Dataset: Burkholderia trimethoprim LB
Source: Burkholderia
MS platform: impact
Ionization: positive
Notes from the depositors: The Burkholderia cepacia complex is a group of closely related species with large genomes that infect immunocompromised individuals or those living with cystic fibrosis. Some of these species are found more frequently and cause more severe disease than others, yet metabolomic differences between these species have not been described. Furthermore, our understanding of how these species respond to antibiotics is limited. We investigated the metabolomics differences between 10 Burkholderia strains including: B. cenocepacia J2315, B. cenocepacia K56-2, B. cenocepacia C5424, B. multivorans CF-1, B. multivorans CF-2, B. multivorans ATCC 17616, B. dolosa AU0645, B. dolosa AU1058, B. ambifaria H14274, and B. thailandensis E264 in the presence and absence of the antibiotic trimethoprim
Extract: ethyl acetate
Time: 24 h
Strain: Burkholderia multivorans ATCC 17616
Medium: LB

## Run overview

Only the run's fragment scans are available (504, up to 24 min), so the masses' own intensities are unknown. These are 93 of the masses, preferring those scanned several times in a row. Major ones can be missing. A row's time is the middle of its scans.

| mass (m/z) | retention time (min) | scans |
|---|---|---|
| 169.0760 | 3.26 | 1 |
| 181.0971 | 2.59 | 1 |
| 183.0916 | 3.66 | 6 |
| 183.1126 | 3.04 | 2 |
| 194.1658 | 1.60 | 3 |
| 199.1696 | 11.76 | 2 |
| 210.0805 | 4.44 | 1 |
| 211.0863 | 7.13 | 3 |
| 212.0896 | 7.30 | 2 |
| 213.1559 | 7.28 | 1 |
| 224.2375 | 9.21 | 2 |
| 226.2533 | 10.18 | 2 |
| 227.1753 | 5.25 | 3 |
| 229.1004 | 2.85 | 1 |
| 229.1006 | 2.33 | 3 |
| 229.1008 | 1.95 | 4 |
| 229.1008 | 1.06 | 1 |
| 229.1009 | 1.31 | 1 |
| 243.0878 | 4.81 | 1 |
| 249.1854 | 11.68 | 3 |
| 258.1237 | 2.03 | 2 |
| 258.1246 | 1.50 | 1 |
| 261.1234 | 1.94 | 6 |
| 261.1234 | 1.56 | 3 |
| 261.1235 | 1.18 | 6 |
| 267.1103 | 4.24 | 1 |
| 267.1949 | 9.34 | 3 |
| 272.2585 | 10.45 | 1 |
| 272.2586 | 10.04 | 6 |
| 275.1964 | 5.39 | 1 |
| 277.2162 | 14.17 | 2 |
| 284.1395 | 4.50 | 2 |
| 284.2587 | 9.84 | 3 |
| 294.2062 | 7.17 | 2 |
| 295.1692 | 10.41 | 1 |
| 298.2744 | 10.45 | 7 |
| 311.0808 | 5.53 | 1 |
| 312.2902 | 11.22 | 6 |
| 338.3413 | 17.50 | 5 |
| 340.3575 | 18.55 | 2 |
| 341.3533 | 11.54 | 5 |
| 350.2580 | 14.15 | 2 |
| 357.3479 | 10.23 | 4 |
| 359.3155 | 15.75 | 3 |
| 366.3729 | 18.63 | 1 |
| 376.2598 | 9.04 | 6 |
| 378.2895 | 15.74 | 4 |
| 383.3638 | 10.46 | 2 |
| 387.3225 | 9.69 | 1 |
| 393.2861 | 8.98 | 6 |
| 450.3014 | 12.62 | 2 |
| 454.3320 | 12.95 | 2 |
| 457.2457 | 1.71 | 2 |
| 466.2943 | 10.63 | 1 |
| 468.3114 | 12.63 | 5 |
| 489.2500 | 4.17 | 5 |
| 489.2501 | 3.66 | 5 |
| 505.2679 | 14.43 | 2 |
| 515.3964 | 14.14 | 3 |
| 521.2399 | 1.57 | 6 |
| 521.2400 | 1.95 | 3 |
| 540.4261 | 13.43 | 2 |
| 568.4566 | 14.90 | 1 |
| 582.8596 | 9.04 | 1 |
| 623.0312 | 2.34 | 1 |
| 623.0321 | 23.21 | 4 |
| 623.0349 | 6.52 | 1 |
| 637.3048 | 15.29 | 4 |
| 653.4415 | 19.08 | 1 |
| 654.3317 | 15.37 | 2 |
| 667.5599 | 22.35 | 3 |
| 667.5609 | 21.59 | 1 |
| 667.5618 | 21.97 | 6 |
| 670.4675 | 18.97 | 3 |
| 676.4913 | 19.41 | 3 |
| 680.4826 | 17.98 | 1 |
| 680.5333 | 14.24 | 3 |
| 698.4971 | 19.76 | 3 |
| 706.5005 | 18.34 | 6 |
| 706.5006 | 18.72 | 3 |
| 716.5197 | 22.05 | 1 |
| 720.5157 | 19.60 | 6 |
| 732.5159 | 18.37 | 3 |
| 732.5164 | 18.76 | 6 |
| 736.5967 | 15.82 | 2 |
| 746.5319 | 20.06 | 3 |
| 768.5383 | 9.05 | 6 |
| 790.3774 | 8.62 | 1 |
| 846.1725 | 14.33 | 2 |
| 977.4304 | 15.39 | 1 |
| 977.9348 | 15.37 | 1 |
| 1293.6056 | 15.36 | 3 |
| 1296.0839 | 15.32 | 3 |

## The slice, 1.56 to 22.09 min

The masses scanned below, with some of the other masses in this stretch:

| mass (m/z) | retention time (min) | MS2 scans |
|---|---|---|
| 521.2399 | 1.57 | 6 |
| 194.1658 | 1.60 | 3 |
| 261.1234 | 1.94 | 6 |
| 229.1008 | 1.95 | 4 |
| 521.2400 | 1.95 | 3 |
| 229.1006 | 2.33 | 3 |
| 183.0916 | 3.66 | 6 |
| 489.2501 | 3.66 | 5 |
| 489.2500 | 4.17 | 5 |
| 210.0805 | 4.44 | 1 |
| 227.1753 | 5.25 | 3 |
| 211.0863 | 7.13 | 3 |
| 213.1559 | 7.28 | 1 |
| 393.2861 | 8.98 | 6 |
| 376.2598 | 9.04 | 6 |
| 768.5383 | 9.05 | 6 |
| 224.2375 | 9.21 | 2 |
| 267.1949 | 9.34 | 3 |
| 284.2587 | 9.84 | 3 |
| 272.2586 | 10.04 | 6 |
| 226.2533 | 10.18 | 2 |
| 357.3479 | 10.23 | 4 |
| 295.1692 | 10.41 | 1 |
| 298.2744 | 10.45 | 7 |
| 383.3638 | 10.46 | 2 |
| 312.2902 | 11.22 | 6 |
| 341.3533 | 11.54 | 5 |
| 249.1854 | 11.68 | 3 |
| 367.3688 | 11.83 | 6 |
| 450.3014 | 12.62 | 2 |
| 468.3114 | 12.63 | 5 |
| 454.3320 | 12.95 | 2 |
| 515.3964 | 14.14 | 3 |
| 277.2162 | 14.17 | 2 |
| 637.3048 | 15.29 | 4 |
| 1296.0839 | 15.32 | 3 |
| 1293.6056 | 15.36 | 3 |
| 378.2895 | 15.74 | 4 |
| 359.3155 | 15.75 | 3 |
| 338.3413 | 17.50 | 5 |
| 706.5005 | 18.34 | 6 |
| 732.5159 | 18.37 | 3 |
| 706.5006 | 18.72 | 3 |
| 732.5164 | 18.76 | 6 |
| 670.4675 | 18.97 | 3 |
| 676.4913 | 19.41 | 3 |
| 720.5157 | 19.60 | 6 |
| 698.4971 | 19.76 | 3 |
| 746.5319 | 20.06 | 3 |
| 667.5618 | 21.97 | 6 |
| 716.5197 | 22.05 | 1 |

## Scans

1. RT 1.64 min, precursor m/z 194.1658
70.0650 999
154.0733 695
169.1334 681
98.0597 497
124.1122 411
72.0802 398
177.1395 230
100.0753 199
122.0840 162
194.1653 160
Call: Tentative composition C11H20N3+.
Peak formulas, by exact mass:
194.1653 C11H20N3+ (precursor)
177.1395 C11H17N2+ (loss of NH3)
124.1122 C8H14N+ (loss of C3H6N2)
122.0840 C7H10N2+•
72.0802 C4H10N+
70.0650 C4H8N+

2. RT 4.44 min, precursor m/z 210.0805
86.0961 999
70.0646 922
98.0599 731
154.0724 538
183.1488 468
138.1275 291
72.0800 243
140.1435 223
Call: Tentative composition C7H16NO4S+. This spectrum alone may not be enough to confirm it.
Candidates, with the chance of each:
0.42 3[N-Morpholino]propane sulfonic acid, O=S(=O)(O)CCCN1CCOCC1 as [M+H]+
0.04 CC(=O)[N+](C)(C)CCCS(=O)(=O)O as [M]+ (in silico)
0.54 something else
Peak formulas, by exact mass:
98.0599 C5H8NO+
86.0961 C5H12N+
72.0800 C4H10N+
70.0646 C4H8N+

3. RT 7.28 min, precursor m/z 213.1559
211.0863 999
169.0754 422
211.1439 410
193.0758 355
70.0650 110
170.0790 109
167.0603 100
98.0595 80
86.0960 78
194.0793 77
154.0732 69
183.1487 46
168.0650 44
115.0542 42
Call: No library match. No confident formula. By mass alone: 86.0960 C5H12N+.

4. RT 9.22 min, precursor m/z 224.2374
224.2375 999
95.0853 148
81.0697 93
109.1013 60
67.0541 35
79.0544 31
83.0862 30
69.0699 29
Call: The ion is C15H30N+.
Peak formulas, by exact mass:
224.2375 C15H30N+ (precursor)
109.1013 C8H13+
95.0853 C7H11+
83.0862 C6H11+
81.0697 C6H9+
79.0544 C6H7+
69.0699 C5H9+
67.0541 C5H7+

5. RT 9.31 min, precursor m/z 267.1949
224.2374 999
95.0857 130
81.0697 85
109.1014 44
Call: Tentative composition C16H27O3+. This scan alone may not settle the call. Some main peaks are unassigned, so the spectrum may be mixed.

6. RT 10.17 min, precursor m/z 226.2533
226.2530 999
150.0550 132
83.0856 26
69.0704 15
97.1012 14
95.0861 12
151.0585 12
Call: Tentative composition C15H32N+.

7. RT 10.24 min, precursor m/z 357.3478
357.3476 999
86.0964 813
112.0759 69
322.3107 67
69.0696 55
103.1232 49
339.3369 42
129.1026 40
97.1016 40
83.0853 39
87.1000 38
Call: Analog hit: 3-hydroxytetradecanoyl cadaverine | CCCCCCCCCCCC(O)CC(=O)NCCCCCN | [M+H]+ | delta +28.0313 | +C2H4. So [M+H]+ of C21H44N2O2. Reads as C2H4 more (chain two carbons longer, or two methyls).
Peak formulas, by exact mass:
357.3476 C21H45N2O2+ (precursor)
322.3107 C21H40NO+ (loss of H2O + NH3)
129.1026 C6H13N2O+
112.0759 C6H10NO+
103.1232 C5H15N2+
97.1016 C7H13+
86.0964 C5H12N+
83.0853 C6H11+
69.0696 C5H9+

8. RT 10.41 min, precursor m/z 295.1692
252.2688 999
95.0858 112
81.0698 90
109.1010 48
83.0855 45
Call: Tentative composition C20H23O2+. This spectrum alone may not be enough to confirm it. Some main peaks are unassigned, so the spectrum may be mixed.

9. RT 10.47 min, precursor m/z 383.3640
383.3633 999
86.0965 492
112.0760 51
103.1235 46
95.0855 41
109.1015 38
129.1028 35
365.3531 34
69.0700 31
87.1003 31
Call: Ion C23H47N2O2+, likely [M+H]+ of C23H46N2O2; structure open.
Peak formulas, by exact mass:
383.3633 C23H47N2O2+ (precursor)
365.3531 C23H45N2O+ (loss of H2O)
129.1028 C6H13N2O+
112.0760 C6H10NO+
109.1015 C8H13+
103.1235 C5H15N2+
95.0855 C7H11+
86.0965 C5H12N+
69.0700 C5H9+

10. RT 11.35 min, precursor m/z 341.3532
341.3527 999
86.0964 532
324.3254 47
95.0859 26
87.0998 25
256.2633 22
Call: Ion C21H45N2O+, likely [M+H]+ of C21H44N2O; structure open. Class: Fatty Acyls.
Candidates for C21H44N2O [M+H]+, with the chance of each:
0.11 N-(5-aminopentyl)hexadecanamide, CCCCCCCCCCCCCCCC(=O)NCCCCCN (in silico)
0.89 something else
Peak formulas, by exact mass:
341.3527 C21H45N2O+ (precursor)
324.3254 C21H42NO+ (loss of NH3)
256.2633 C16H34NO+ (loss of C5H11N)
95.0859 C7H11+
86.0964 C5H12N+

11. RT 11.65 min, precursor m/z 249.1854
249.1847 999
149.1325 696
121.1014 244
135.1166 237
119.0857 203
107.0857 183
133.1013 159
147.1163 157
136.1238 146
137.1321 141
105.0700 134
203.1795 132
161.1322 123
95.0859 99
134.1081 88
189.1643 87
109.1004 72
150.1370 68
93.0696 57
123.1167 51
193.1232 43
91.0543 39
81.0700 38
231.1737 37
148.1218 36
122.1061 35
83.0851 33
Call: The ion is C16H25O2+.
Peak formulas, by exact mass:
249.1847 C16H25O2+ (precursor)
231.1737 C16H23O+ (loss of H2O)
203.1795 C15H23+ (loss of CH2O2)
193.1232 C12H17O2+ (loss of C4H8)
189.1643 C14H21+ (loss of C2H4O2)
161.1322 C12H17+ (loss of C4H8O2)
149.1325 C11H17+
147.1163 C11H15+
137.1321 C10H17+
135.1166 C10H15+
134.1081 C10H14+•
133.1013 C10H13+
123.1167 C9H15+
121.1014 C9H13+
119.0857 C9H11+
109.1004 C8H13+
107.0857 C8H11+
105.0700 C8H9+
95.0859 C7H11+
93.0696 C7H9+
91.0543 C7H7+
83.0851 C6H11+
81.0700 C6H9+

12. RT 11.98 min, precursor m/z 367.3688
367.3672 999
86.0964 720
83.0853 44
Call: The ion is C23H47N2O+.
Peak formulas, by exact mass:
367.3672 C23H47N2O+ (precursor)
86.0964 C5H12N+
83.0853 C6H11+

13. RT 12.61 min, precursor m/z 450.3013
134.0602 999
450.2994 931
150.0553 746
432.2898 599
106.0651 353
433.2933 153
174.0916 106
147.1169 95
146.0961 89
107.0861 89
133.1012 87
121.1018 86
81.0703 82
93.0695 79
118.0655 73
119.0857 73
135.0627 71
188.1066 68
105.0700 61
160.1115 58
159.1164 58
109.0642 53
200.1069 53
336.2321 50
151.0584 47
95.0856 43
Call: Tentative composition C29H40NO3+.
Peak formulas, by exact mass:
450.2994 C29H40NO3+ (precursor)
432.2898 C29H38NO2+ (loss of H2O)
336.2321 C23H30NO+
200.1069 C13H14NO+
188.1066 C12H14NO+
174.0916 C11H12NO+
160.1115 C11H14N+
159.1164 C12H15+
150.0553 C8H8NO2+
147.1169 C11H15+
146.0961 C10H12N+
134.0602 C8H8NO+
133.1012 C10H13+
121.1018 C9H13+
119.0857 C9H11+
118.0655 C8H8N+
109.0642 C7H9O+
107.0861 C8H11+
106.0651 C7H8N+
105.0700 C8H9+
95.0856 C7H11+
93.0695 C7H9+
81.0703 C6H9+

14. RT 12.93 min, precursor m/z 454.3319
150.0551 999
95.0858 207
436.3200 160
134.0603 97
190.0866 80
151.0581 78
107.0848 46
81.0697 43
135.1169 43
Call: The ion is C29H44NO3+. Class: Prenol lipids.
Peak formulas, by exact mass:
436.3200 C29H42NO2+ (loss of H2O)
190.0866 C11H12NO2+
150.0551 C8H8NO2+
135.1169 C10H15+
134.0603 C8H8NO+
107.0848 C8H11+
95.0858 C7H11+
81.0697 C6H9+

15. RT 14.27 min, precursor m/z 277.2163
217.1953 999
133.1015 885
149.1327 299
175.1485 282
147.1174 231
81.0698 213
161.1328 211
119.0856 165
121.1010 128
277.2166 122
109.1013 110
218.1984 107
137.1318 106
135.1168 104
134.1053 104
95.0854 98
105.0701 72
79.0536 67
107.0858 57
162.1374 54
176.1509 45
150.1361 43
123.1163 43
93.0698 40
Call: The ion is C18H29O2+.
Peak formulas, by exact mass:
277.2166 C18H29O2+ (precursor)
217.1953 C16H25+ (loss of C2H4O2)
175.1485 C13H19+
161.1328 C12H17+
149.1327 C11H17+
147.1174 C11H15+
137.1318 C10H17+
135.1168 C10H15+
133.1015 C10H13+
123.1163 C9H15+
121.1010 C9H13+
119.0856 C9H11+
109.1013 C8H13+
107.0858 C8H11+
105.0701 C8H9+
95.0854 C7H11+
93.0698 C7H9+
81.0698 C6H9+
79.0536 C6H7+

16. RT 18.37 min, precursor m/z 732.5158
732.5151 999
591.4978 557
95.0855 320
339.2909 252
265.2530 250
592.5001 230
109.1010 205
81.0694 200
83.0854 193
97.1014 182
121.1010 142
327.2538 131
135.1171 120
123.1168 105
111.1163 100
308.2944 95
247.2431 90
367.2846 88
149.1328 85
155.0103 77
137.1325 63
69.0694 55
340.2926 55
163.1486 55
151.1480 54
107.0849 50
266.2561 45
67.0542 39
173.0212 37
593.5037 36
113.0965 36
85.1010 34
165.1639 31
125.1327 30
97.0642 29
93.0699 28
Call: Ion C39H75NO9P+, likely [M+H]+ of C39H74NO9P; structure open. Class: Glycerophospholipids.
Peak formulas, by exact mass:
732.5151 C39H75NO9P+ (precursor)
591.4978 C37H67O5+
367.2846 C22H39O4+
339.2909 C21H39O3+
327.2538 C19H35O4+
308.2944 C20H38NO+
265.2530 C18H33O+
247.2431 C18H31+
173.0212 C3H10O6P+
165.1639 C12H21+
163.1486 C12H19+
155.0103 C3H8O5P+
151.1480 C11H19+
149.1328 C11H17+
137.1325 C10H17+
135.1171 C10H15+
125.1327 C9H17+
123.1168 C9H15+
121.1010 C9H13+
113.0965 C7H13O+
111.1163 C8H15+
109.1010 C8H13+
107.0849 C8H11+
97.1014 C7H13+
97.0642 C6H9O+
95.0855 C7H11+
93.0699 C7H9+
85.1010 C6H13+
83.0854 C6H11+
81.0694 C6H9+
69.0694 C5H9+
67.0542 C5H7+

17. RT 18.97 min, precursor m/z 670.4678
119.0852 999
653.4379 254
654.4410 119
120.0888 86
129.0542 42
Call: Tentative composition C40H64NO7+.
Peak formulas, by exact mass:
653.4379 C40H61O7+ (loss of NH3)
129.0542 C6H9O3+
119.0852 C9H11+

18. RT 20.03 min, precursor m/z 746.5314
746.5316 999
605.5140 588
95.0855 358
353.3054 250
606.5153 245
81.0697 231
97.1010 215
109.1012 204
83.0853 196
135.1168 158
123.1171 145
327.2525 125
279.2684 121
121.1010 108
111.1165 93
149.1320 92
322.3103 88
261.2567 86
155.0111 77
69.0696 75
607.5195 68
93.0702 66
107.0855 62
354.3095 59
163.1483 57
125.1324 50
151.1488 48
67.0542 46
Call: [M+H]+ of C40H76NO9P; a weak lead is CCCCCCCCC=CCCCCCCCC(=O)OC(COC(=O)CCCCCCCCCCCCCCC)COP(=O)(O)OCC(N)C=O or something close to it. Class: Glycerophospholipids.
Peak formulas, by exact mass:
746.5316 C40H77NO9P+ (precursor)
605.5140 C38H69O5+
353.3054 C22H41O3+
327.2525 C19H35O4+
322.3103 C21H40NO+
279.2684 C19H35O+
261.2567 C19H33+
163.1483 C12H19+
155.0111 C3H8O5P+
151.1488 C11H19+
149.1320 C11H17+
135.1168 C10H15+
125.1324 C9H17+
123.1171 C9H15+
121.1010 C9H13+
111.1165 C8H15+
109.1012 C8H13+
107.0855 C8H11+
97.1010 C7H13+
95.0855 C7H11+
93.0702 C7H9+
83.0853 C6H11+
81.0697 C6H9+
69.0696 C5H9+
67.0542 C5H7+

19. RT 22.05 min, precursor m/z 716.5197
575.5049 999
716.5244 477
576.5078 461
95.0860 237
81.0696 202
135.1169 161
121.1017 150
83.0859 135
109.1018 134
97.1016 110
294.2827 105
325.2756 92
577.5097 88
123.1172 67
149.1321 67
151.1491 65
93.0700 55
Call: Level 3: PE 34:2 | C39H74NO8P | [M+H]+.
Peak formulas, by exact mass:
716.5244 C39H75NO8P+ (precursor)
575.5049 C37H67O4+
149.1321 C11H17+
135.1169 C10H15+
123.1172 C9H15+
121.1017 C9H13+
109.1018 C8H13+
97.1016 C7H13+
95.0860 C7H11+
93.0700 C7H9+
83.0859 C6H11+
81.0696 C6H9+

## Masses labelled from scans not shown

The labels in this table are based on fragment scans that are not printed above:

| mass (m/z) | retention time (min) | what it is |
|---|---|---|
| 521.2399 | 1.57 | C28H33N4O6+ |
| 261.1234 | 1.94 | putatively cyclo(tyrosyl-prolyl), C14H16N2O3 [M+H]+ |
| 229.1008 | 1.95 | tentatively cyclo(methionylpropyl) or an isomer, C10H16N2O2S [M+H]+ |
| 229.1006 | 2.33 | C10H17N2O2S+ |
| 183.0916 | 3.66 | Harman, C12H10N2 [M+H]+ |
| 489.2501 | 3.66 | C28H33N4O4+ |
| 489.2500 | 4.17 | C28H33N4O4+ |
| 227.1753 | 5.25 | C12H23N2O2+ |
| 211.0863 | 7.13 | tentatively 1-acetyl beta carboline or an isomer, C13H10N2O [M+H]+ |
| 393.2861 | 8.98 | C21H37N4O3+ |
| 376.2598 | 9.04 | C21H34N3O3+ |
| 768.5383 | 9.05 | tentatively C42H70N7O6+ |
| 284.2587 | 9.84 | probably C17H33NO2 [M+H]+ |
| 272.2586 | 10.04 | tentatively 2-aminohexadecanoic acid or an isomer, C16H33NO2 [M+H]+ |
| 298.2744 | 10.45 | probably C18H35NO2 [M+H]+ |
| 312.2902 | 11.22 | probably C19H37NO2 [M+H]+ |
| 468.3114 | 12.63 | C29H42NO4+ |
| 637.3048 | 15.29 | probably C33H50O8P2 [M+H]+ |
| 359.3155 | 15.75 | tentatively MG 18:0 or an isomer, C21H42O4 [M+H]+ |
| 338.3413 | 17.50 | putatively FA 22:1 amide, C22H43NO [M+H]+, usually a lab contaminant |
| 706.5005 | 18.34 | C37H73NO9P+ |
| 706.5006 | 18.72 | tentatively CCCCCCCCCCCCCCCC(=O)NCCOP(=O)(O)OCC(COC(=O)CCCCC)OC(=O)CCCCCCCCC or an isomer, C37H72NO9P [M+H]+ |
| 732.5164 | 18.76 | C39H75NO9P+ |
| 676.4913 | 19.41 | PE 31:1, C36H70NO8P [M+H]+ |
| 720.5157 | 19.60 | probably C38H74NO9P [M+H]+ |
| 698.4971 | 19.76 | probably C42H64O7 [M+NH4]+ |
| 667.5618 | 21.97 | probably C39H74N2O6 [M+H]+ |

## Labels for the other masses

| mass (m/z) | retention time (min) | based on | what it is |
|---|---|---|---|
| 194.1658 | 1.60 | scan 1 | tentatively C11H20N3+ |
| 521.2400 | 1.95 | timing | probably [2M+H]+ of the molecule that gives 261.1234 (putatively cyclo(tyrosyl-prolyl)) |
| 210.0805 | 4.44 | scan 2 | tentatively C7H16NO4S+ |
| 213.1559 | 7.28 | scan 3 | unlabelled |
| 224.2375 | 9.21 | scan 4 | C15H30N+ |
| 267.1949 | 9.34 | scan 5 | tentatively C16H27O3+ (the spectrum may be mixed) |
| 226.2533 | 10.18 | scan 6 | tentatively C15H32N+ |
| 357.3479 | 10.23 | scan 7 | probably C21H44N2O2 [M+H]+ |
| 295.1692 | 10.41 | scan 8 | tentatively C20H23O2+ (the spectrum may be mixed) |
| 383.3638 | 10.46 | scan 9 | probably C23H46N2O2 [M+H]+ |
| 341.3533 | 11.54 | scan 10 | probably C21H44N2O [M+H]+ |
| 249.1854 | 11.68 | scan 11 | C16H25O2+ |
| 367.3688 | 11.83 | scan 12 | C23H47N2O+ |
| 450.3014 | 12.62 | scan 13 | tentatively C29H40NO3+ |
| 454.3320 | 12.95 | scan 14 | C29H44NO3+ |
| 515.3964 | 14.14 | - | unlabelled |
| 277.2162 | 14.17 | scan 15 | C18H29O2+ |
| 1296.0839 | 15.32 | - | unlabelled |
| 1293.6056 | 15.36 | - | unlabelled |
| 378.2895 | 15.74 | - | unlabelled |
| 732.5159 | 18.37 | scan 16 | probably C39H74NO9P [M+H]+ |
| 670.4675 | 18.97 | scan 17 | tentatively C40H64NO7+ |
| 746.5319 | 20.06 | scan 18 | tentatively CCCCCCCCC=CCCCCCCCC(=O)OC(COC(=O)CCCCCCCCCCCCCCC)COP(=O)(O)OCC(N)C=O or an isomer, C40H76NO9P [M+H]+ |
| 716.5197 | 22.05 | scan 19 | PE 34:2, C39H74NO8P [M+H]+ |

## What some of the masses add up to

- At 1.94 min, 2 masses probably come from one molecule, putatively cyclo(tyrosyl-prolyl) (C14H16N2O3): 261.1234 [M+H]+ and 521.2400 [2M+H]+.